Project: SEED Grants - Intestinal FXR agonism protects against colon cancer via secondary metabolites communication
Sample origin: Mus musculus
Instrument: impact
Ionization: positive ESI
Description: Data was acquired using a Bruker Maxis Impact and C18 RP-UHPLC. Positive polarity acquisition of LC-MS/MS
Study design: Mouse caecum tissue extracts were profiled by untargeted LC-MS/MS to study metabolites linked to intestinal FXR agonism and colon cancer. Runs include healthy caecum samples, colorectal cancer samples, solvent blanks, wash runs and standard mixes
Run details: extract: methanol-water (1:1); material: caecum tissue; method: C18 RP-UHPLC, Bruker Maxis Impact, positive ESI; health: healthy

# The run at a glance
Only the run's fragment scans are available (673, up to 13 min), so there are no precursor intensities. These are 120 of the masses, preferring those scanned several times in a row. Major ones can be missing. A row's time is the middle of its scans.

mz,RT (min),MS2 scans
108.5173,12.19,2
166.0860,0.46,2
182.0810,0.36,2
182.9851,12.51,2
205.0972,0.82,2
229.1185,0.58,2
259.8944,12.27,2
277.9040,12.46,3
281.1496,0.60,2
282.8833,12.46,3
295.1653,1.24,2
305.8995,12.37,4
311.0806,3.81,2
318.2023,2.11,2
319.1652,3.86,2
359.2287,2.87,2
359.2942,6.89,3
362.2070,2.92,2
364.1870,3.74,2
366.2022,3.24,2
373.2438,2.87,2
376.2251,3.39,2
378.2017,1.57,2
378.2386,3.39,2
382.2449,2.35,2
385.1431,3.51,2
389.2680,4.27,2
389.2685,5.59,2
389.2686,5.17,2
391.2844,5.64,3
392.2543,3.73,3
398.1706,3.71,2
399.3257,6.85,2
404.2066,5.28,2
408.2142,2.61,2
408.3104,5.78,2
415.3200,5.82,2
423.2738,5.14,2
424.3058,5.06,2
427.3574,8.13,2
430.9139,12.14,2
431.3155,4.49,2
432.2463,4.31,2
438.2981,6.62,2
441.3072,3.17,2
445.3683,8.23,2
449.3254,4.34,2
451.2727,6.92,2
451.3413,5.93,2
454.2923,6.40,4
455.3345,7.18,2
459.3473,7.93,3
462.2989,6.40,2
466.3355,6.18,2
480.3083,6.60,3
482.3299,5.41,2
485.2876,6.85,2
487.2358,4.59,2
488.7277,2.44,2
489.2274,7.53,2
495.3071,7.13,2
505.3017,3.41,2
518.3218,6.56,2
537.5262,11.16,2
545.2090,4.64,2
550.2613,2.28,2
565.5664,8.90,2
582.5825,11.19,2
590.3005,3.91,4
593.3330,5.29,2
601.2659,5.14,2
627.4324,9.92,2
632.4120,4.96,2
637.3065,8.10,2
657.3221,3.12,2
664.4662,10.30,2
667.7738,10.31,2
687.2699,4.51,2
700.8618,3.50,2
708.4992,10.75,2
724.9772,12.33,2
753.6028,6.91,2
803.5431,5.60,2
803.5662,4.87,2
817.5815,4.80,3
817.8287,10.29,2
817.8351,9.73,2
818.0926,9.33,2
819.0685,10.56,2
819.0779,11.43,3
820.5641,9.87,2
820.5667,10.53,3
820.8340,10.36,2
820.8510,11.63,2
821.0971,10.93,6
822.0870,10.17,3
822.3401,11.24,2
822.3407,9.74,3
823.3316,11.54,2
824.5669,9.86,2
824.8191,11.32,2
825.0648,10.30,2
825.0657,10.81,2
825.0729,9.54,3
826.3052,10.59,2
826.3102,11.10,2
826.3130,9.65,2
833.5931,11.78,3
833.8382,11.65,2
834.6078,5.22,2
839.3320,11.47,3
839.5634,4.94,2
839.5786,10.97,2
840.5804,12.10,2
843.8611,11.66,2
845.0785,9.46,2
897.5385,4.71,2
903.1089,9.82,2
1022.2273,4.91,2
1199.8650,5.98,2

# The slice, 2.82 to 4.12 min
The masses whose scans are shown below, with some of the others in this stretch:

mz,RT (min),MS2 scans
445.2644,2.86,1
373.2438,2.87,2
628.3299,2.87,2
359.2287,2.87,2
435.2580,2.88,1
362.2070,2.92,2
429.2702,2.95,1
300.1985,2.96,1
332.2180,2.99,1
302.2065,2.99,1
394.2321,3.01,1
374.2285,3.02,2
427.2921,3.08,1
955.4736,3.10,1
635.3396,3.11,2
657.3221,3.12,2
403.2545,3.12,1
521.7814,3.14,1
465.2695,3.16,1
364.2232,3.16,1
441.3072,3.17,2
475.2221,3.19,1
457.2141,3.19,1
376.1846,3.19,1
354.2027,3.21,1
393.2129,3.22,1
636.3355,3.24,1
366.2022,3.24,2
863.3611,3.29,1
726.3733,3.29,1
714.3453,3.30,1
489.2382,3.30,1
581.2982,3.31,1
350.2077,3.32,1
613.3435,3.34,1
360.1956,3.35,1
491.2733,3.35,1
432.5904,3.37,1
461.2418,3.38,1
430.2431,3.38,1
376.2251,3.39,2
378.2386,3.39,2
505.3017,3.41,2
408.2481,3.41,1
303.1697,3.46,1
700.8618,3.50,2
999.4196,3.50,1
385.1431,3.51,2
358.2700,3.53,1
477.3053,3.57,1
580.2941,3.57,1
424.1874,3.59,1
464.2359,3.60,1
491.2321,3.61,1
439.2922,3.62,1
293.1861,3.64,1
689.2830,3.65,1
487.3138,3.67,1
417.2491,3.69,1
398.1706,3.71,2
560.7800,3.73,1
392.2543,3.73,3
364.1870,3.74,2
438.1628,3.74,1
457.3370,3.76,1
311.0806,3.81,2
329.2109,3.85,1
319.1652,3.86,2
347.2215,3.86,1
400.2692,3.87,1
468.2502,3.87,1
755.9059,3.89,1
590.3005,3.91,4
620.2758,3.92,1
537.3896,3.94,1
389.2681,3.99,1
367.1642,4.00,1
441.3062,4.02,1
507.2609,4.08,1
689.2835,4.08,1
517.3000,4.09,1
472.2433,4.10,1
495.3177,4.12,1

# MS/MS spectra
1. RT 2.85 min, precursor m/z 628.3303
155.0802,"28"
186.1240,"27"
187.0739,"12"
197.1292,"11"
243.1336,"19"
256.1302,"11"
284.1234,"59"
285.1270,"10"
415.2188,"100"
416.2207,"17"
C27H46N7O10+; most likely C27H45N7O10 as [M+H]+. No structure assigned.
Structure candidates for C27H45N7O10 [M+H]+, most likely first:
  CCC(C)C(NC(=O)C(CCC(=O)O)NC(=O)CNC(=O)C1CCCN1C(=O)C(NC(=O)C(N)CC(N)=O)C(C)C)C(=O)O (in silico), p=0.08
  CC(C)CC(NC(=O)C(CCC(=O)O)NC(=O)CNC(=O)C1CCCN1C(=O)C(NC(=O)C(N)CC(N)=O)C(C)C)C(=O)O (in silico), p=0.03
  something else, p=0.89
Assigned peaks:
  186.1240 C8H16N3O2+
  187.0739 C10H9N3O+•
  243.1336 C11H19N2O4+
  256.1302 C12H14N7+
  284.1234 C12H18N3O5+
  415.2188 C18H31N4O7+

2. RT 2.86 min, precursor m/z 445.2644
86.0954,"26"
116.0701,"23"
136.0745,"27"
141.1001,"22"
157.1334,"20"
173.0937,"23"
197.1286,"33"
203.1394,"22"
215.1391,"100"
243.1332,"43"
Small ions: 157.1334 C8H17N2O+, 116.0701 C5H10NO2+.

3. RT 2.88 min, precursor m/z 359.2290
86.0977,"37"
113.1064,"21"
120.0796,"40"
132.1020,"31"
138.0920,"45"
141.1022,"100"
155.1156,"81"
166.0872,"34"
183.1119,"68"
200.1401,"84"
Small ions: 141.1022 C7H13N2O+, 132.1020 C6H14NO2+.

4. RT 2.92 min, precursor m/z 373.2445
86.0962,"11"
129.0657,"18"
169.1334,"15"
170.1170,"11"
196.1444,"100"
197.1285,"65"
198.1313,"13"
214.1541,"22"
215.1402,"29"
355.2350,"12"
Tentatively Gln-Ile-Leu, CCC(C)C(NC(=O)C(N)CCC(N)=O)C(=O)NC(CC(C)C)C(=O)O or a related isomer (C17H32N4O5, [M+H]+).
Assigned peaks:
  86.0962 C5H12N+
  129.0657 C5H9N2O2+
  169.1334 C9H17N2O+
  170.1170 C9H16NO2+
  196.1444 C10H18N3O+ (loss of C7H15NO4)
  197.1285 C10H17N2O2+ (loss of C7H16N2O3)
  214.1541 C10H20N3O2+ (loss of C7H13NO3)

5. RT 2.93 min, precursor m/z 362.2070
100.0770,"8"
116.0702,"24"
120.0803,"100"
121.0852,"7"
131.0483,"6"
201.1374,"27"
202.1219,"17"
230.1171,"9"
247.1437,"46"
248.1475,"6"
Tentatively Val-Phe-Pro, CC(C)C(N)C(=O)NC(Cc1ccccc1)C(=O)N1CCCC1C(=O)O or a related isomer (C19H27N3O4, [M+H]+).
Structure candidates for C19H27N3O4 [M+H]+, most likely first:
  Val-Phe-Pro, CC(C)C(N)C(=O)NC(Cc1ccccc1)C(=O)N1CCCC1C(=O)O, p=0.07
  Phe-Val-Pro, CC(C)C(NC(=O)C(N)Cc1ccccc1)C(=O)N1CCCC1C(=O)O, p=0.05
  something else, p=0.88
Assigned peaks:
  116.0702 C5H10NO2+
  120.0803 C8H10N+
  131.0483 C9H7O+
  201.1374 C13H17N2+ (loss of C6H11NO4)
  202.1219 C13H16NO+ (loss of C6H12N2O3)
  230.1171 C14H16NO2+ (loss of C5H12N2O2)
  247.1437 C14H19N2O2+ (loss of C5H9NO2)

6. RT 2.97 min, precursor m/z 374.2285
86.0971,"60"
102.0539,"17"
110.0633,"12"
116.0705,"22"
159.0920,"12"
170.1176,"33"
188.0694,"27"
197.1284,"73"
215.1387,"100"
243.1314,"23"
Best ion formula, uncertain: C17H32N3O6+.
Structure candidates for C17H31N3O6 [M+H]+, most likely first:
  Glu-Ile-Leu, CCC(C)C(NC(=O)C(N)CCC(=O)O)C(=O)NC(CC(C)C)C(=O)O, p=0.08
  Ile-Glu-Leu, CCC(C)C(N)C(=O)NC(CCC(=O)O)C(=O)NC(CC(C)C)C(=O)O, p=0.08
  Ile-Glu-Ile, CCC(C)C(N)C(=O)NC(CCC(=O)O)C(=O)NC(C(=O)O)C(C)CC, p=0.07
  Leu-Glu-Leu, CC(C)CC(N)C(=O)NC(CCC(=O)O)C(=O)NC(CC(C)C)C(=O)O, p=0.06
  something else, p=0.71
Assigned peaks:
  86.0971 C5H12N+
  102.0539 C4H8NO2+
  116.0705 C5H10NO2+
  159.0920 C10H11N2+
  170.1176 C9H16NO2+
  188.0694 C11H10NO2+
  197.1284 C10H17N2O2+ (loss of C7H15NO4)
  215.1387 C10H19N2O3+ (loss of C7H13NO3)

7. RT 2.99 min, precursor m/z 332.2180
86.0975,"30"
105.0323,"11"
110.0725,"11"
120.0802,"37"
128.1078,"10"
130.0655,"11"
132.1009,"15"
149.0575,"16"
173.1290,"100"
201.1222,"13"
C15H30N3O5+; most likely C15H29N3O5 as [M+H]+. No structure assigned. A better scan would help confirm this.
Assigned peaks:
  120.0802 C8H10N+
  130.0655 C9H8N+
  132.1009 C6H14NO2+
  149.0575 C7H7N3O+•
  173.1290 C8H17N2O2+ (loss of C7H13NO3)
  201.1222 C9H17N2O3+ (loss of C6H13NO2)

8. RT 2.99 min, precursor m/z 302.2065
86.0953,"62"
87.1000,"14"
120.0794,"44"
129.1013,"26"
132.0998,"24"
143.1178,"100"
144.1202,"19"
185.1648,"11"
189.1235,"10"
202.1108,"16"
C14H28N3O4+; most likely C14H27N3O4 as [M+H]+. No structure assigned. A better scan would help confirm this.
Structure candidates for C14H27N3O4 [M+H]+, most likely first:
  Gly-Ile-Ile, CCC(C)C(NC(=O)C(NC(=O)CN)C(C)CC)C(=O)O, p=0.15
  Val-Ala-Ile, CCC(C)C(NC(=O)C(C)NC(=O)C(N)C(C)C)C(=O)O, p=0.09
  Gly-Leu-Ile, CCC(C)C(NC(=O)C(CC(C)C)NC(=O)CN)C(=O)O, p=0.08
  Gly-Ile-Leu, CCC(C)C(NC(=O)CN)C(=O)NC(CC(C)C)C(=O)O, p=0.05
  Ala-Val-Ile, CCC(C)C(NC(=O)C(NC(=O)C(C)N)C(C)C)C(=O)O, p=0.04
  something else, p=0.59
Assigned peaks:
  86.0953 C5H12N+
  129.1013 C6H13N2O+ (loss of C8H15NO3)
  143.1178 C7H15N2O+ (loss of C7H13NO3)
  185.1648 C10H21N2O+ (loss of C4H7NO3)
  189.1235 C8H17N2O3+ (loss of C6H11NO)

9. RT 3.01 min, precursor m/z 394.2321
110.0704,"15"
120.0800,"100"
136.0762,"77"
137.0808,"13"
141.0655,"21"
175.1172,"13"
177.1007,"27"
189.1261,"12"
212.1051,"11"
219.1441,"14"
C20H32N3O5+; most likely C20H31N3O5 as [M+H]+. No structure assigned. A better scan would help confirm this.
Assigned peaks:
  110.0704 C5H8N3+
  120.0800 C8H10N+
  136.0762 C8H10NO+
  141.0655 C6H9N2O2+
  189.1261 C13H17O+

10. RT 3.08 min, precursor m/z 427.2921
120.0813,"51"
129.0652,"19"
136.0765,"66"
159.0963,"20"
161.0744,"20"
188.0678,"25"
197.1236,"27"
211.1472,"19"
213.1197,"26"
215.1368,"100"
Small ions: 129.0652 C5H9N2O2+.

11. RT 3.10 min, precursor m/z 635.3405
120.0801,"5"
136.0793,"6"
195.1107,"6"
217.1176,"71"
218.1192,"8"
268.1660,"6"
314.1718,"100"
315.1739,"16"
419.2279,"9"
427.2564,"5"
C30H47N6O9+; most likely C30H46N6O9 as [M+H]+. No structure assigned.
Structure candidates for C30H46N6O9 [M+H]+, most likely first:
  CC(C)CC(NC(=O)C1CCCN1C(=O)C1CCC(=O)N1)C(=O)N1CCCC1C(=O)N1CCCC1C(=O)NC(C(=O)O)C(C)O (in silico), p=0.13
  CCC(C)C(NC(=O)C1CCCN1C(=O)C1CCC(=O)N1)C(=O)N1CCCC1C(=O)N1CCCC1C(=O)NC(C(=O)O)C(C)O (in silico), p=0.03
  something else, p=0.84
Assigned peaks:
  120.0801 C8H10N+
  217.1176 C9H17N2O4+

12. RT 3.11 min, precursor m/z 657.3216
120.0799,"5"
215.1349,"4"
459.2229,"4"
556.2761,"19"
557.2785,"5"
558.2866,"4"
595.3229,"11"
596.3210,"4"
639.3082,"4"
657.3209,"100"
Elutes with scan 11, and the two masses fit one molecule, C30H46N6O9, as [M+H]+ there and [M+Na]+ here. So this ion is probably C30H46N6NaO9+.
Assigned peaks:
  120.0799 C8H10N+
  556.2761 C28H38N5O7+
  558.2866 C26H41N5NaO7+ (loss of C4H5NO2)
  639.3082 C30H44N6NaO8+ (loss of H2O)
  657.3209 C30H46N6NaO9+ (precursor)

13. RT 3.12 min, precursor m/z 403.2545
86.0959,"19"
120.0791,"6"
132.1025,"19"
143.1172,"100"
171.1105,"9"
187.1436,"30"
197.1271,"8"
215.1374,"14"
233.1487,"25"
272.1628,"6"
C18H35N4O6+; most likely C18H34N4O6 as [M+H]+. No structure assigned.
Structure candidates for C18H34N4O6 [M+H]+, most likely first:
  CC(C)CC(NC(=O)C(NC(=O)C(CC(C)C)NC(=O)CN)C(C)O)C(=O)O (in silico), p=0.07
  CCC(C)C(NC(=O)CN)C(=O)NC(C(=O)NC(CC(C)C)C(=O)O)C(C)O (in silico), p=0.03
  CCC(C)C(NC(=O)C(NC(=O)C(CC(C)C)NC(=O)CN)C(C)O)C(=O)O (in silico), p=0.03
  something else, p=0.87
Assigned peaks:
  86.0959 C5H12N+
  132.1025 C6H14NO2+
  143.1172 C7H15N2O+
  187.1436 C9H19N2O2+
  197.1271 C10H17N2O2+
  233.1487 C10H21N2O4+ (loss of C8H14N2O2)

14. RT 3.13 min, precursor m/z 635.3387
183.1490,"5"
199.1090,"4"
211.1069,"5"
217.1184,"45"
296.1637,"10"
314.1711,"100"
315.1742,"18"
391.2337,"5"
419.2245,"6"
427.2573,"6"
C30H47N6O9+; most likely C30H46N6O9 as [M+H]+. No structure assigned.
Structure candidates for C30H46N6O9 [M+H]+, most likely first:
  CC(C)CC(NC(=O)C1CCCN1C(=O)C1CCC(=O)N1)C(=O)N1CCCC1C(=O)N1CCCC1C(=O)NC(C(=O)O)C(C)O (in silico), p=0.13
  CCC(C)C(NC(=O)C1CCCN1C(=O)C1CCC(=O)N1)C(=O)N1CCCC1C(=O)N1CCCC1C(=O)NC(C(=O)O)C(C)O (in silico), p=0.03
  something else, p=0.84
Assigned peaks:
  183.1490 C10H19N2O+
  211.1069 C10H15N2O3+
  296.1637 C19H22NO2+
  314.1711 C14H24N3O5+
  391.2337 C20H31N4O4+
  419.2245 C16H31N6O7+
  427.2573 C25H35N2O4+

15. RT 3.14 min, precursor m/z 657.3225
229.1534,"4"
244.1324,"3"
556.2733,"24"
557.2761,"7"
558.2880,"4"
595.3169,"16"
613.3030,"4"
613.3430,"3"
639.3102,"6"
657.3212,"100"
Comes out with scan 11, and together they fit one molecule, C30H46N6O9, as [M+H]+ there and [M+Na]+ here. So this ion is probably C30H46N6NaO9+.
Assigned peaks:
  229.1534 C11H21N2O3+
  244.1324 C15H18NO2+
  558.2880 C26H41N5NaO7+ (loss of C4H5NO2)
  639.3102 C30H44N6NaO8+ (loss of H2O)
  657.3212 C30H46N6NaO9+ (precursor)

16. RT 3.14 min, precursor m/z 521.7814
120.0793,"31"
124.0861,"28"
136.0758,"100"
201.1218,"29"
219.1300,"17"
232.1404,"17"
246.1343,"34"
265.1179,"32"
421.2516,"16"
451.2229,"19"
Small ions: 136.0758 C8H10NO+, 124.0861 C6H10N3+. Often a marker: 136.0758 (tyrosine immonium); isomers are possible.

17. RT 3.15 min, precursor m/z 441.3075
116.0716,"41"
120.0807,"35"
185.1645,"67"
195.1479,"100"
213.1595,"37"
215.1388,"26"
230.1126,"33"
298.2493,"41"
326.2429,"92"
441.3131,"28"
C22H41N4O5+; most likely C22H40N4O5 as [M+H]+. No structure assigned. A better scan would help confirm this.
Assigned peaks:
  120.0807 C8H10N+
  185.1645 C10H21N2O+
  195.1479 C11H19N2O+
  213.1595 C11H21N2O2+
  215.1388 C10H19N2O3+
  230.1126 C9H16N3O4+
  326.2429 C17H32N3O3+ (loss of C5H9NO2)

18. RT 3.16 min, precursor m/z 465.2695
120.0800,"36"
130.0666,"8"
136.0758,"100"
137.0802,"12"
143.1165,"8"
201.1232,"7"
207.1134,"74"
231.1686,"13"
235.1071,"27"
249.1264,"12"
C23H37N4O6+; most likely C23H36N4O6 as [M+H]+. No structure assigned.
Assigned peaks:
  120.0800 C8H10N+
  136.0758 C8H10NO+
  201.1232 C9H17N2O3+
  235.1071 C12H15N2O3+
  249.1264 C18H17O+

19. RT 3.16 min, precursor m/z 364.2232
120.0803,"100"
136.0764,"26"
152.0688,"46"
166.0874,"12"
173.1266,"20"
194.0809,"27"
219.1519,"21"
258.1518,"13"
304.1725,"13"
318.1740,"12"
Best ion formula, uncertain: C19H30N3O4+.

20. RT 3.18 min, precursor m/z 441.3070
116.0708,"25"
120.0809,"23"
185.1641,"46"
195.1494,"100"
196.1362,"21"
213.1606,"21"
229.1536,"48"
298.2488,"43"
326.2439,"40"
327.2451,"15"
C22H41N4O5+; most likely C22H40N4O5 as [M+H]+. No structure assigned.
Assigned peaks:
  116.0708 C5H10NO2+
  120.0809 C8H10N+
  185.1641 C10H21N2O+
  195.1494 C11H19N2O+
  229.1536 C11H21N2O3+
  298.2488 C16H32N3O2+ (loss of C6H9NO3)
  326.2439 C17H32N3O3+ (loss of C5H9NO2)

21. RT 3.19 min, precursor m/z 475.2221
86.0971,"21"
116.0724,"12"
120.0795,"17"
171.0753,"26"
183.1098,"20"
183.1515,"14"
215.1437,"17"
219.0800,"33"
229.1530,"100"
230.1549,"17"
C20H35N4O7S+; most likely C20H34N4O7S as [M+H]+. No structure assigned. A better scan would help confirm this.
Structure candidates for C20H34N4O7S [M+H]+, most likely first:
  CCC(C)C(NC(=O)C1CCCN1C(=O)C(CCSC)NC(=O)C(N)CC(=O)O)C(=O)O (in silico), p=0.08
  CSCCC(NC(=O)C(N)CC(=O)O)C(=O)N1CCCC1C(=O)NC(CC(C)C)C(=O)O (in silico), p=0.03
  something else, p=0.89
Assigned peaks:
  86.0971 C5H12N+
  120.0795 C8H10N+
  171.0753 C7H11N2O3+

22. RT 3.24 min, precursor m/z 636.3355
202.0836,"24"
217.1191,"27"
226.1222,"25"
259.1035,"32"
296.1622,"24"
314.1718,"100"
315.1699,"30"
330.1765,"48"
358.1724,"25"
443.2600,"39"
No confident match or formula.

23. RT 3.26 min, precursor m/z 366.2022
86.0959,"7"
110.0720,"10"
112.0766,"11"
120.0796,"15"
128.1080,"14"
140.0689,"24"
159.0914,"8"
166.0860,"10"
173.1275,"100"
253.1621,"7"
Best ion formula, uncertain: C18H28N3O5+.
Structure candidates for C18H27N3O5 [M+H]+, most likely first:
  Leu-Ser-Phe, CC(C)CC(N)C(=O)NC(CO)C(=O)NC(Cc1ccccc1)C(=O)O, p=0.17
  Ser-Leu-Phe, CC(C)CC(NC(=O)C(N)CO)C(=O)NC(Cc1ccccc1)C(=O)O, p=0.13
  Ser-Ile-Phe, CCC(C)C(NC(=O)C(N)CO)C(=O)NC(Cc1ccccc1)C(=O)O, p=0.08
  Thr-Val-Phe, CC(C)C(NC(=O)C(N)C(C)O)C(=O)NC(Cc1ccccc1)C(=O)O, p=0.03
  CC(C)CC(NC(=O)C(O)CN)C(=O)NC(Cc1ccccc1)C(=O)O, p=0.03
  something else, p=0.56
Assigned peaks:
  86.0959 C5H12N+
  120.0796 C8H10N+
  159.0914 C10H11N2+
  166.0860 C9H12NO2+
  173.1275 C8H17N2O2+ (loss of C10H11NO3)

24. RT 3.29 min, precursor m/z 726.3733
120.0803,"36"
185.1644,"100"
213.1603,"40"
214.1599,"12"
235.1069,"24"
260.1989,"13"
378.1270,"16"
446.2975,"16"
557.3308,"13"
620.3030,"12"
Small ions: 120.0803 C8H10N+. Often a marker: 120.0803 (phenylalanine immonium); isomers are possible.

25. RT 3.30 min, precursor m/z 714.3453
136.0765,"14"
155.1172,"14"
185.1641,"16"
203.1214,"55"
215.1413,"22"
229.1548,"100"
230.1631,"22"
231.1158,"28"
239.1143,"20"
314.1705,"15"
Small ions: 155.1172 C8H15N2O+.

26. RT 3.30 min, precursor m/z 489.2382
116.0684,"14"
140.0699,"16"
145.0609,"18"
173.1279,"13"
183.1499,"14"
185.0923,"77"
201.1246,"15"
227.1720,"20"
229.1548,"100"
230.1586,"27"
Small ions: 173.1279 C8H17N2O2+, 145.0609 C5H9N2O3+, 140.0699 C7H10NO2+.

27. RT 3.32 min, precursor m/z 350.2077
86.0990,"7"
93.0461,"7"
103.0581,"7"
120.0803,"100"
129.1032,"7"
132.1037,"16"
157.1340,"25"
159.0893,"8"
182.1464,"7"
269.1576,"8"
C18H28N3O4+; most likely C18H27N3O4 as [M+H]+. No structure assigned.
Structure candidates for C18H27N3O4 [M+H]+, most likely first:
  Phe-Ala-Ile, CCC(C)C(NC(=O)C(C)NC(=O)C(N)Cc1ccccc1)C(=O)O, p=0.39
  Ala-Phe-Leu, CC(C)CC(NC(=O)C(Cc1ccccc1)NC(=O)C(C)N)C(=O)O, p=0.07
  Methylamino-phenylalanyl-leucyl-hydroxamic acid, CNC(=O)C(Cc1ccccc1)NC(=O)C(CC(=O)NO)CC(C)C, p=0.04
  Phe-Leu-Ala, CC(C)CC(NC(=O)C(N)Cc1ccccc1)C(=O)NC(C)C(=O)O, p=0.04
  Phe-Ile-Ala, CCC(C)C(NC(=O)C(N)Cc1ccccc1)C(=O)NC(C)C(=O)O, p=0.04
  something else, p=0.42
Assigned peaks:
  120.0803 C8H10N+
  157.1340 C8H17N2O+ (loss of C10H11NO3)

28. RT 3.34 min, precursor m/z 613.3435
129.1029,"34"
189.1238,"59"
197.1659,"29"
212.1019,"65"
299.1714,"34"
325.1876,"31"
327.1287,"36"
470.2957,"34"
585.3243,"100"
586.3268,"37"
No confident match or formula.

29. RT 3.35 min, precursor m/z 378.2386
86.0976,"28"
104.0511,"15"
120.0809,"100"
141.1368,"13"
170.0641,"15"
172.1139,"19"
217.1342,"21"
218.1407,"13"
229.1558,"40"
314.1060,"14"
Best ion formula, uncertain: C20H32N3O4+.
Structure candidates for C20H31N3O4 [M+H]+, most likely first:
  CCC(C)OC(=O)CNC(=O)C(NC(=O)C(N)Cc1ccccc1)C(C)C, p=0.04
  Phe-Val-Leu, CC(C)CC(NC(=O)C(NC(=O)C(N)Cc1ccccc1)C(C)C)C(=O)O, p=0.03
  Val-Phe-Ile, CCC(C)C(NC(=O)C(Cc1ccccc1)NC(=O)C(N)C(C)C)C(=O)O, p=0.03
  Phe-Leu-Val, CC(C)CC(NC(=O)C(N)Cc1ccccc1)C(=O)NC(C(=O)O)C(C)C, p=0.03
  something else, p=0.87
Assigned peaks:
  120.0809 C8H10N+
  218.1407 C13H18N2O+•
  229.1558 C14H19N3+•

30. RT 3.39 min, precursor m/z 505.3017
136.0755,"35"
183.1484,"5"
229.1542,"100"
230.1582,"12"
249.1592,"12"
Tentatively CCC(C)C(NC(=O)C1CCCN1C(=O)C(NC(=O)C(N)Cc1ccc(O)cc1)C(C)CC)C(=O)O or a related isomer (C26H40N4O6, [M+H]+).
Structure candidates for C26H40N4O6 [M+H]+, most likely first:
  CCC(C)C(NC(=O)C1CCCN1C(=O)C(NC(=O)C(N)Cc1ccc(O)cc1)C(C)CC)C(=O)O, p=0.38
  CCC(C)C(NC(=O)C1CCCN1C(=O)C(CC(C)C)NC(=O)C(N)Cc1ccc(O)cc1)C(=O)O (in silico), p=0.03
  CCC(C)C(NC(=O)C(N)Cc1ccc(O)cc1)C(=O)N1CCCC1C(=O)NC(CC(C)C)C(=O)O (in silico), p=0.03
  something else, p=0.56
Assigned peaks:
  136.0755 C8H10NO+
  183.1484 C10H19N2O+
  229.1542 C11H21N2O3+
  249.1592 C14H21N2O2+

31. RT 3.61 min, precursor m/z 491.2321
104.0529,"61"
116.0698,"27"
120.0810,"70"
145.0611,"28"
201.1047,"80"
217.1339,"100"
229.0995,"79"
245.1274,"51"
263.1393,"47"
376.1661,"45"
C24H35N4O5S+; most likely C24H34N4O5S as [M+H]+. No structure assigned.
Structure candidates for C24H34N4O5S [M+H]+, most likely first:
  CSCCC(N)C(=O)N1CCCC1C(=O)NC(Cc1ccccc1)C(=O)N1CCCC1C(=O)O (in silico), p=0.12
  something else, p=0.88
Assigned peaks:
  104.0529 C4H10NS+
  116.0698 C5H10NO2+
  120.0810 C8H10N+
  145.0611 C5H9N2O3+
  201.1047 C9H17N2OS+
  217.1339 C13H17N2O+
  229.0995 C10H17N2O2S+
  245.1274 C14H17N2O2+
  263.1393 C14H19N2O3+
  376.1661 C22H22N3O3+

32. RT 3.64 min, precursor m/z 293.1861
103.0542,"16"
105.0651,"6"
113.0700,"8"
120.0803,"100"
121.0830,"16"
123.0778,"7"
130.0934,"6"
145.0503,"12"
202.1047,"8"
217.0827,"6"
C16H25N2O3+; most likely C16H24N2O3 as [M+H]+. No structure assigned.
Structure candidates for C16H24N2O3 [M+H]+, most likely first:
  COC(=O)C(CC(C)C)NC(=O)C(N)Cc1ccccc1, p=0.07
  COC(=O)C(Cc1ccccc1)NC(=O)C(N)CC(C)C, p=0.04
  something else, p=0.89
Assigned peaks:
  103.0542 C8H7+ (loss of C8H18N2O3)
  105.0651 C3H9N2O2+ (loss of C13H16O)
  113.0700 C5H9N2O+ (loss of C11H16O2)
  120.0803 C8H10N+ (loss of C8H15NO3)

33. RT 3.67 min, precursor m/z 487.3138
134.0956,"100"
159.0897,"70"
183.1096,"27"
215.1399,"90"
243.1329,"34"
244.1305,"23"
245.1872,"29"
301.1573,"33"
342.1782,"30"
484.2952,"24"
Small ions: 134.0956 C9H12N+.

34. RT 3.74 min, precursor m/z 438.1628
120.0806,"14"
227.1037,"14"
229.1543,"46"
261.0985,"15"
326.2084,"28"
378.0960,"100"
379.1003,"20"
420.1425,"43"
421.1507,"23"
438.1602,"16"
Small ions: 120.0806 C8H10N+.

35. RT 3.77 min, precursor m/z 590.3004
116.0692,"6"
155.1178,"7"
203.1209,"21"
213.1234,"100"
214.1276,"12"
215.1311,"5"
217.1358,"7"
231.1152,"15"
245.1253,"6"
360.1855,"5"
C29H44N5O6S+; most likely C29H43N5O6S as [M+H]+. No structure assigned.
Structure candidates for C29H43N5O6S [M+H]+, most likely first:
  CSCCC(NC(=O)C(N)C(C)C)C(=O)NC(Cc1ccccc1)C(=O)N1CCCC1C(=O)N1CCCC1C(=O)O (in silico), p=0.20
  something else, p=0.80
Assigned peaks:
  155.1178 C8H15N2O+
  203.1209 C9H19N2OS+
  213.1234 C10H17N2O3+
  217.1358 C10H21N2OS+
  231.1152 C10H19N2O2S+

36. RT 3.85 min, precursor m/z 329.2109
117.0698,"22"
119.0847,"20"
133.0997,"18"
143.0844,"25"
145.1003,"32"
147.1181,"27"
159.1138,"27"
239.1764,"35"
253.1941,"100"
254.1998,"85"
Ion formula C21H29O3+; adduct and structure open. This ion alone may not settle the call.
Assigned peaks:
  117.0698 C9H9+
  119.0847 C9H11+
  143.0844 C11H11+ (loss of C10H18O3)
  145.1003 C11H13+ (loss of C10H16O3)
  253.1941 C19H25+ (loss of C2H4O3)

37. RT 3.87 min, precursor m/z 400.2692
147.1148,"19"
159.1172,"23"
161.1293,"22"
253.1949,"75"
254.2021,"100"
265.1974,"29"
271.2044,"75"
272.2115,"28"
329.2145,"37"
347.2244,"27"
Best ion formula, uncertain: C21H38NO6+.
Assigned peaks:
  159.1172 C12H15+
  253.1949 C19H25+
  254.2021 C19H26+•
  271.2044 C19H27O+

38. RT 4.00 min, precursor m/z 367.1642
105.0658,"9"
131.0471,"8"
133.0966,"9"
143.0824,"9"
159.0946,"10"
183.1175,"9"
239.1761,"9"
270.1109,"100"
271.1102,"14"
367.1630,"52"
Small ions: 133.0966 C5H13N2O2+, 105.0658 C3H9N2O2+.

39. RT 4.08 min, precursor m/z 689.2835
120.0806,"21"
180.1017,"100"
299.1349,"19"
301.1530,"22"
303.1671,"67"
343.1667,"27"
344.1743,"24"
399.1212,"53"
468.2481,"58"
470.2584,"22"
Small ions: 120.0806 C8H10N+. Often a marker: 120.0806 (phenylalanine immonium); isomers are possible.

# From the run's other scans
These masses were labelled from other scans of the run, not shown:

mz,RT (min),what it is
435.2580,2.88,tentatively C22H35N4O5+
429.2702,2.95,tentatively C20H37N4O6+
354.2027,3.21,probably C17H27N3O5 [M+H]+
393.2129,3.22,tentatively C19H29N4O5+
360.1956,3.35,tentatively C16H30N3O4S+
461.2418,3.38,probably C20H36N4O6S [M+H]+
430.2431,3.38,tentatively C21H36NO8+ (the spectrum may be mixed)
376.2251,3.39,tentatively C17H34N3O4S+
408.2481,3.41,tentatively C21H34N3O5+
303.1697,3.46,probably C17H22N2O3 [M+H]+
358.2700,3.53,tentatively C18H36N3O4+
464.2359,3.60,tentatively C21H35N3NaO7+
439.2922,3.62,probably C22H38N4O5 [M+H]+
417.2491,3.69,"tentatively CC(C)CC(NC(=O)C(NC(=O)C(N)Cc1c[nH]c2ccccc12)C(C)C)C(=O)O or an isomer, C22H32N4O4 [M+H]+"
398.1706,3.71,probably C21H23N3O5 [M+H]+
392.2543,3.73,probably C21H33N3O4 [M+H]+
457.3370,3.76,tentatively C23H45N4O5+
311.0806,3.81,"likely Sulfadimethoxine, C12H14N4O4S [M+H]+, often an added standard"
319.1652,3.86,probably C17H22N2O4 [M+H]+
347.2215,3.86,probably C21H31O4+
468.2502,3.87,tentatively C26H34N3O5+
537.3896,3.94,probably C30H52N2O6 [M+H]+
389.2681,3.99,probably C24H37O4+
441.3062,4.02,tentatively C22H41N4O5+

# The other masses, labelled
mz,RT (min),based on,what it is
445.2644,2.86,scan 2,not assigned
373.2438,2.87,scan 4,"tentatively Gln-Ile-Leu or an isomer, C17H32N4O5 [M+H]+"
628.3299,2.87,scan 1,probably C27H45N7O10 [M+H]+
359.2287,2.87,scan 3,not assigned
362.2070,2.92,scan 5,"tentatively Val-Phe-Pro or an isomer, C19H27N3O4 [M+H]+"
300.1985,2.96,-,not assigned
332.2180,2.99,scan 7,probably C15H29N3O5 [M+H]+
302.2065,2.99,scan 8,probably C14H27N3O4 [M+H]+
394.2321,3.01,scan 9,probably C20H31N3O5 [M+H]+
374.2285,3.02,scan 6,tentatively C17H32N3O6+
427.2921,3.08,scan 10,not assigned
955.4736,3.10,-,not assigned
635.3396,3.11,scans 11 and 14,probably C30H46N6O9 [M+H]+
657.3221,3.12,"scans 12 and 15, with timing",probably [M+Na]+ of the molecule that gives 635.3396 (C30H46N6O9)
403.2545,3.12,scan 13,probably C18H34N4O6 [M+H]+
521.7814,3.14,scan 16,not assigned
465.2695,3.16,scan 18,probably C23H36N4O6 [M+H]+
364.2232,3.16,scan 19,tentatively C19H30N3O4+
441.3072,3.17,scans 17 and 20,probably C22H40N4O5 [M+H]+
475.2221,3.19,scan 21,probably C20H34N4O7S [M+H]+
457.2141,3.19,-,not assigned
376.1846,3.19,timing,probably [M+Na]+ of the molecule that gives 354.2027 (C17H27N3O5)
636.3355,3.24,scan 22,not assigned
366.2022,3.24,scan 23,tentatively C18H28N3O5+
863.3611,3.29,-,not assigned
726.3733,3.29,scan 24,not assigned
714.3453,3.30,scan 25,not assigned
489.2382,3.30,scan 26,not assigned
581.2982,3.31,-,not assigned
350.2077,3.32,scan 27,probably C18H27N3O4 [M+H]+
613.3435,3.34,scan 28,not assigned
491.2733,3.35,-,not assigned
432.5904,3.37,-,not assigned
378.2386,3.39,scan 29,tentatively C20H32N3O4+
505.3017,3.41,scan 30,"tentatively CCC(C)C(NC(=O)C1CCCN1C(=O)C(NC(=O)C(N)Cc1ccc(O)cc1)C(C)CC)C(=O)O or an isomer, C26H40N4O6 [M+H]+"
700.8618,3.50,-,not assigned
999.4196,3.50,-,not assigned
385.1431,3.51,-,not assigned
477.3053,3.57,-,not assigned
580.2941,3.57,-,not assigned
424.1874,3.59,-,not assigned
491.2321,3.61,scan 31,probably C24H34N4O5S [M+H]+
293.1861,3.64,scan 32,probably C16H24N2O3 [M+H]+
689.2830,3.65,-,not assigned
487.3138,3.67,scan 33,not assigned
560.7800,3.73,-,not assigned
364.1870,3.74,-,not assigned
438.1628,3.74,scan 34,not assigned
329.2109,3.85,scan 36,probably C21H29O3+
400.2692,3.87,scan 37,tentatively C21H38NO6+
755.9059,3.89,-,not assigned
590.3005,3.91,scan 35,probably C29H43N5O6S [M+H]+
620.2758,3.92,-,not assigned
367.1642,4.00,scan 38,not assigned
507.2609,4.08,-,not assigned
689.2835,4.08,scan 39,not assigned
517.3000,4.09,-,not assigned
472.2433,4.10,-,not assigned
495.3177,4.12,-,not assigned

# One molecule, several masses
- At 3.11 min, 2 masses probably come from one molecule, C30H46N6O9: 635.3396 [M+H]+ and 657.3221 [M+Na]+.
- At 3.21 min, 2 masses probably come from one molecule, C17H27N3O5: 354.2027 [M+H]+ and 376.1846 [M+Na]+.